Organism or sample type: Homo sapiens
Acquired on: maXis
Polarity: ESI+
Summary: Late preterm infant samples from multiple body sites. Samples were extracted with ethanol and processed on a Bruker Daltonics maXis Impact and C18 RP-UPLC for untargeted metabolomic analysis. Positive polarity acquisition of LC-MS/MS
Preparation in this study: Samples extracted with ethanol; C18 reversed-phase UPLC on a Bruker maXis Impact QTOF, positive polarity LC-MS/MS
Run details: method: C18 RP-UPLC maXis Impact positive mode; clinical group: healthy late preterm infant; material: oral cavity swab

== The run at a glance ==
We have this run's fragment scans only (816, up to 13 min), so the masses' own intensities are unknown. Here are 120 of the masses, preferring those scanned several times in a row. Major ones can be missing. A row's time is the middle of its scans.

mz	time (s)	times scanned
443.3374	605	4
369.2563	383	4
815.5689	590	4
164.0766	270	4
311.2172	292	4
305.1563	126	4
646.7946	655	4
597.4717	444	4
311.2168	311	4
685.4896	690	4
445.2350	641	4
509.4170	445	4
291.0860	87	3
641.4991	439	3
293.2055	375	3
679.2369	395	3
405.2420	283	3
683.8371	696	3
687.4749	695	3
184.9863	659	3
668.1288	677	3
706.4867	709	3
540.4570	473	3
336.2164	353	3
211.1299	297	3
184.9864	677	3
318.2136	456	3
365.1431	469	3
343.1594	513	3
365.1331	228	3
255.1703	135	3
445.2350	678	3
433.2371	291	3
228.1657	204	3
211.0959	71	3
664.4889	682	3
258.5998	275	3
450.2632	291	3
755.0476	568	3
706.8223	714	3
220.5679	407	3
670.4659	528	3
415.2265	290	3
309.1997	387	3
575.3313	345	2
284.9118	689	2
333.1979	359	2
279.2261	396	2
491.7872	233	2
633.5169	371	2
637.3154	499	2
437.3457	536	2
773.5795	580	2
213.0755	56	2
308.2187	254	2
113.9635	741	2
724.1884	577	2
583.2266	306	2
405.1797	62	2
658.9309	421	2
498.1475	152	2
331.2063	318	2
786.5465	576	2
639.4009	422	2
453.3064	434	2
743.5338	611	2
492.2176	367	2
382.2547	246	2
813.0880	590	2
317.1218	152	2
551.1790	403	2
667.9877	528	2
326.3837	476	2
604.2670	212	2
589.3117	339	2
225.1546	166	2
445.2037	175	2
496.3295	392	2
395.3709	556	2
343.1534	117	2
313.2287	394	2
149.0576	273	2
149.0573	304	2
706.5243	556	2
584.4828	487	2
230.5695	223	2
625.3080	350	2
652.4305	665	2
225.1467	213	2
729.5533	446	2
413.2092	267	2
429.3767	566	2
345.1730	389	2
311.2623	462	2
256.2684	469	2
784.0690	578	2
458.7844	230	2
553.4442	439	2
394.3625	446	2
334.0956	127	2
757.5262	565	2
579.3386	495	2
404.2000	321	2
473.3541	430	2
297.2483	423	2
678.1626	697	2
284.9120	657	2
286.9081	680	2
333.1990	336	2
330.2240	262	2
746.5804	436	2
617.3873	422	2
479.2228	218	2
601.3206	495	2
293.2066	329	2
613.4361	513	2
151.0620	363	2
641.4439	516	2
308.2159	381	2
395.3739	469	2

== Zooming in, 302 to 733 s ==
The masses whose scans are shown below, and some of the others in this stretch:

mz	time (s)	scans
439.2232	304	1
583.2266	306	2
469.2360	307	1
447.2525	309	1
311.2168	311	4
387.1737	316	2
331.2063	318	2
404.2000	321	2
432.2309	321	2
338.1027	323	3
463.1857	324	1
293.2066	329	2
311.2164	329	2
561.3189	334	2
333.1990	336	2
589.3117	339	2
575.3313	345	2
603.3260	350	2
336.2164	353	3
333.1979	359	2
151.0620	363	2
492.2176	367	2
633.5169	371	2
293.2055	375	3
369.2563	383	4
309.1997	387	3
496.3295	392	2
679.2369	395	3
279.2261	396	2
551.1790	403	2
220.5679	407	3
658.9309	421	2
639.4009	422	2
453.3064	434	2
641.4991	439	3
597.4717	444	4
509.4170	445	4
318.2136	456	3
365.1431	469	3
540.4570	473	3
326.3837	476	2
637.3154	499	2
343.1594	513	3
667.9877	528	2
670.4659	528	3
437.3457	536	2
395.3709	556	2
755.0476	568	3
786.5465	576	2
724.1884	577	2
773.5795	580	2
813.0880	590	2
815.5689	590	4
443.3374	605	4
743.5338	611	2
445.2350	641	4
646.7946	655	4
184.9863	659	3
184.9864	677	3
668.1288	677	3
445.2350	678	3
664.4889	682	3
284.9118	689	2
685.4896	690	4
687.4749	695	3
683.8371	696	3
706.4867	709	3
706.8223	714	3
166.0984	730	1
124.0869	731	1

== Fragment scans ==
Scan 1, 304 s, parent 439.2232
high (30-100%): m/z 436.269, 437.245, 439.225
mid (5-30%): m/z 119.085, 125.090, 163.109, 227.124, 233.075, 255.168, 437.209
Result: Unassigned.

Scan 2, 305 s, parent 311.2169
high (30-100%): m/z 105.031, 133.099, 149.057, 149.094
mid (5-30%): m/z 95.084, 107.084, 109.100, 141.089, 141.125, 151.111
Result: Unknown.

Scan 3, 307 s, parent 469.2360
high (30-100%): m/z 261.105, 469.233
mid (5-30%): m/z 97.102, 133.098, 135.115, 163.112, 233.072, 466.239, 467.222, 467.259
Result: Tentative composition C22H38NaO9+. This ion alone may not settle the call. Estimated probability 0.71.
Peaks:
- 97.102 = C7H13+
- 163.112 = C11H15O+
- 469.233 = C22H38NaO9+ (precursor)

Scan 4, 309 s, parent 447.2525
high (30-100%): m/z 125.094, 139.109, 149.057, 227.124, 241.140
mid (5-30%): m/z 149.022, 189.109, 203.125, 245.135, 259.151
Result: No annotation.

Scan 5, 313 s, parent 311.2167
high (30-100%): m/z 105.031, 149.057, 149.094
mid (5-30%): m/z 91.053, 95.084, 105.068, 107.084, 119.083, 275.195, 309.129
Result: Precursor loses 2 H2O to 275.195.

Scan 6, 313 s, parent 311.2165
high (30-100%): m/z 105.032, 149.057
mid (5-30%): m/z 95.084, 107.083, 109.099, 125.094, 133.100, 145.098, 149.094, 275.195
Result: Precursor loses 2 H2O to 275.195.

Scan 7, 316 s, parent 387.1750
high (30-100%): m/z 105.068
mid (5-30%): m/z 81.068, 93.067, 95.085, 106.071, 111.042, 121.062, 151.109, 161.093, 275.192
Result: Likely formula C21H26N2O3S ([M+H]+, ion C21H27N2O3S+). Estimated probability 0.78.
Peaks:
- 81.068 = C6H9+
- 95.085 = C7H11+
- 105.068 = C8H9+
- 111.042 = C6H7O2+
- 151.109 = C5H15N2O3+

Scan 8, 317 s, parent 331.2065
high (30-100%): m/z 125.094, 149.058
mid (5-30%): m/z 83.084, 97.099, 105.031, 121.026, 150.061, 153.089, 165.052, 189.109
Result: Tentative composition C13H27N6O4+. The call may need more than this one scan. Estimated probability 0.59.
Peaks:
- 83.084 = C6H11+
- 97.099 = C7H13+

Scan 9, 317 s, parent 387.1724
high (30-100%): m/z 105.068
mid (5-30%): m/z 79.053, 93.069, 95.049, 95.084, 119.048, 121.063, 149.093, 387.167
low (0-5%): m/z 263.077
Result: Likely formula C21H26N2O3S ([M+H]+, ion C21H27N2O3S+). A better scan would help confirm this. Estimated probability 0.73.
Peaks:
- 79.053 = C6H7+
- 93.069 = C7H9+
- 95.049 = C6H7O+
- 95.084 = C7H11+
- 105.068 = C8H9+
- 119.048 = C8H7O+
- 121.063 = C8H9O+
- 149.093 = C5H13N2O3+
- 387.167 = C21H27N2O3S+ (precursor)

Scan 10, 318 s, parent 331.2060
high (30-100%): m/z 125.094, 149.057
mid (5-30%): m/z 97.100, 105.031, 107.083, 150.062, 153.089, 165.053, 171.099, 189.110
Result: Tentative composition C13H27N6O4+. The call may need more than this one scan. Estimated probability 0.57.
Peaks:
- 97.100 = C7H13+
- 107.083 = C8H11+
- 125.094 = C8H13O+

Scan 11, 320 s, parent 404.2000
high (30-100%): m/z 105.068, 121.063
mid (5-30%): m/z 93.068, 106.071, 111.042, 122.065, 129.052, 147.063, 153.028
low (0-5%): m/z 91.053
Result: Comes out with scan 7, and together they fit one molecule, C21H26N2O3S, as [M+H]+ there and [M+NH4]+ here. That would make the ion C21H30N3O3S+.
Peaks:
- 93.068 = C7H9+
- 105.068 = C8H9+
- 153.028 = C6H5N2O3+

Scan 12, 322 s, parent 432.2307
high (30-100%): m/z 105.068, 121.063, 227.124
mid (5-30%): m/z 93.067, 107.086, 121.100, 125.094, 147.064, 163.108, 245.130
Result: Small ions: 107.086 C8H11+.

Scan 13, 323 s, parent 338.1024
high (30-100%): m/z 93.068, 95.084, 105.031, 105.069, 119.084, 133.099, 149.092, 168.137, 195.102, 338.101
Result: Ranked ion formulas (unconfirmed): C11H20N3O7S+ 0.12.

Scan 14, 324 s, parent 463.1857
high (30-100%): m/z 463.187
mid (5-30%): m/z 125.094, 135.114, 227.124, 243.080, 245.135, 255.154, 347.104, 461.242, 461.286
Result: Unassigned.

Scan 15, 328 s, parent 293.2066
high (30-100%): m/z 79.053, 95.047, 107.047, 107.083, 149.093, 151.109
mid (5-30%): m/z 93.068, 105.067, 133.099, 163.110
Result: Ranked ion formulas (unconfirmed): C13H29N2O5+ 0.23.

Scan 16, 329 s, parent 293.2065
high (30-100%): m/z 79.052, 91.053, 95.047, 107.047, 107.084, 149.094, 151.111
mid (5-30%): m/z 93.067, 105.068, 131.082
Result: Ranked ion formulas (unconfirmed): C13H29N2O5+ 0.82. The first would be C13H28N2O5 as [M+H]+. Under C13H29N2O5+: fragments: 151.111 C10H15O+, 149.094 C10H13O+, 131.082 C5H11N2O2+, 107.084 C8H11+, 107.047 C7H7O+, 105.068 C8H9+, 95.047 C6H7O+, 93.067 C2H9N2O2+, 91.053 C7H7+, 79.052 C6H7+.

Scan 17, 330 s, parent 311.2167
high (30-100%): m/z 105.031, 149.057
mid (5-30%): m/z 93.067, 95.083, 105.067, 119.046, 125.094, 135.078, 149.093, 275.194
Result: Precursor loses 2 H2O to 275.194.

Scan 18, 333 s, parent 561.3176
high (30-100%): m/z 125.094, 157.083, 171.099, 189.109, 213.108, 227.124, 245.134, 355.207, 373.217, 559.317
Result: No annotation.

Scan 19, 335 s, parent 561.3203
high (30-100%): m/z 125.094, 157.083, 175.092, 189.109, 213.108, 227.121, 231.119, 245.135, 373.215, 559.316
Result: Tentative composition C28H49O11+. A better scan would help confirm this.

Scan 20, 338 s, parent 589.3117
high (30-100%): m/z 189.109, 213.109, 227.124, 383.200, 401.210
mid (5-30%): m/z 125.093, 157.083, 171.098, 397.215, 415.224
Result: Ranked ion formulas (unconfirmed): C34H46NaO7+ 0.15; C27H51NaO10P+ 0.08.

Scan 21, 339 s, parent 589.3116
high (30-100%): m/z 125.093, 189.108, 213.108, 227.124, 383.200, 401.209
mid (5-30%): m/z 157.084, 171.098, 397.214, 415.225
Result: Unassigned.

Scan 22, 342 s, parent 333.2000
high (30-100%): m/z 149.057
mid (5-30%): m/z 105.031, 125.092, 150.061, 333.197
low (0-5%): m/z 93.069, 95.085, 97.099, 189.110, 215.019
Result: Tentative composition C18H30NaO4+. This ion alone may not settle the call. Estimated probability 0.56.
Peaks:
- 97.099 = C7H13+
- 125.092 = C6H14NaO+
- 149.057 = C7H10NaO2+

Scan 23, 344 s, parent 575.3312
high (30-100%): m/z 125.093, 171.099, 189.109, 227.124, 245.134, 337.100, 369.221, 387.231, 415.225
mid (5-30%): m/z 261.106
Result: No annotation.

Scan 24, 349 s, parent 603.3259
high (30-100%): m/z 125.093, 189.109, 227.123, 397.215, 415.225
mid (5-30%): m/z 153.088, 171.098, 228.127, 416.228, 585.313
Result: Tentative composition C30H49O12+. The selected precursor is its M+2 isotope peak.

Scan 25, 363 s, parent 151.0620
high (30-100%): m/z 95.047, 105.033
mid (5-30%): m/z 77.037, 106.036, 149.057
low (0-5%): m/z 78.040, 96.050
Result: Likely formula C6H6N4O ([M+H]+, ion C6H7N4O+). Estimated probability 0.91.

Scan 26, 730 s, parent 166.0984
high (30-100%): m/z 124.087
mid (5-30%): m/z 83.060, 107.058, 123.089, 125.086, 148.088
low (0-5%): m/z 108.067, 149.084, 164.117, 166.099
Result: Likely formula C8H11N3O ([M+H]+, ion C8H12N3O+). Estimated probability 0.94. Class: Organonitrogen compounds.
Structure candidates for C8H11N3O [M+H]+, most likely first:
- 0.05 N-(4,6-dimethylpyrimidin-2-yl)acetamide, CC(=O)Nc1nc(C)cc(C)n1
- 0.05 N-(2,5-dimethylpyrimidin-4-yl)acetamide, CC(=O)Nc1nc(C)ncc1C (in silico)
- 0.90 other
Peaks:
- 83.060 = C4H7N2+
- 107.058 = C6H7N2+
- 124.087 = C6H10N3+
- 148.088 = C8H10N3+

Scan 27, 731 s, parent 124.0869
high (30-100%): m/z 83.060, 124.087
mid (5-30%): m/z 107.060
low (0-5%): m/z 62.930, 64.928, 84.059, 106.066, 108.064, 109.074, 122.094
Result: The ion is C6H10N3+. Estimated probability 1.00. Class: Diazines.
Peaks:
- 83.060 = C4H7N2+
- 107.060 = C6H7N2+
- 124.087 = C6H10N3+ (precursor)

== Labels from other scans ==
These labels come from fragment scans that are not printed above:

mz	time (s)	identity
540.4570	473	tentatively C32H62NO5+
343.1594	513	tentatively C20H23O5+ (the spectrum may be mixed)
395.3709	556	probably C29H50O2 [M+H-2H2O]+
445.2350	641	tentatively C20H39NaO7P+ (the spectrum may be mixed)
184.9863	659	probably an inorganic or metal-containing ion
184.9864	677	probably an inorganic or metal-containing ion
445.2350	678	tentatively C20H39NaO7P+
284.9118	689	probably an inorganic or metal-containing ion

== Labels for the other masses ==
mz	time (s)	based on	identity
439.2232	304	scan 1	unknown
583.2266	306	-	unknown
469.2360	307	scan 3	tentatively C22H38NaO9+
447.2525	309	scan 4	unknown
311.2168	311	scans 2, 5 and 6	unknown
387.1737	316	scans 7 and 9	probably C21H26N2O3S [M+H]+
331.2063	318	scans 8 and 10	tentatively C13H27N6O4+
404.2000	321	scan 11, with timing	probably [M+NH4]+ of the molecule that gives 387.1737 (C21H26N2O3S)
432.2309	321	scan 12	unknown
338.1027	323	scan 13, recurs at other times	unknown (perhaps background, or a peak's tail)
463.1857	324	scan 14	unknown
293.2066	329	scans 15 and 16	unknown
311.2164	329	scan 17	unknown
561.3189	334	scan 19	tentatively C28H49O11+
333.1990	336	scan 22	tentatively C18H30NaO4+
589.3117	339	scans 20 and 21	unknown
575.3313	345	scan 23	unknown
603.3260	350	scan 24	perhaps an isotope peak of C30H49O12+
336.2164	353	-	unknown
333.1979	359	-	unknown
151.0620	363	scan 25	probably C6H6N4O [M+H]+
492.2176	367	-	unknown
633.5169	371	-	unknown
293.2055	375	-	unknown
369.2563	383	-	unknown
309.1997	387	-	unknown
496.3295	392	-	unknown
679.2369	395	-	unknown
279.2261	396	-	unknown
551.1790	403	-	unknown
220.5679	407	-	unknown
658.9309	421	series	likely an ethoxylated polymer, one of a series with steps of C2H4O
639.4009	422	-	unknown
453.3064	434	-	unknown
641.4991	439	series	likely an ethoxylated polymer, one of a series with steps of C2H4O
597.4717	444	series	likely an ethoxylated polymer, one of a series with steps of C2H4O
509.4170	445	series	likely an ethoxylated polymer, one of a series with steps of C2H4O
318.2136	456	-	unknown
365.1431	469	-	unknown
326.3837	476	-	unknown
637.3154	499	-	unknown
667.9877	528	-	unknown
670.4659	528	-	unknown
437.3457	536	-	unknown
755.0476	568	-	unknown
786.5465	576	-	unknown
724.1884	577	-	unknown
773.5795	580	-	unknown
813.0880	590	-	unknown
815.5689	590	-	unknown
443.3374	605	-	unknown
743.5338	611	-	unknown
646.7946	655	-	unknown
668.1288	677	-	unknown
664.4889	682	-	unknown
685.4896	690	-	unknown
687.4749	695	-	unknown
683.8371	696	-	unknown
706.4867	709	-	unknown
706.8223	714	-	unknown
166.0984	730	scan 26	probably C8H11N3O [M+H]+
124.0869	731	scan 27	C6H10N3+

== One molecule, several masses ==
- At 316 s, 2 masses probably come from one molecule, C21H26N2O3S: 387.1737 [M+H]+ and 404.2000 [M+NH4]+.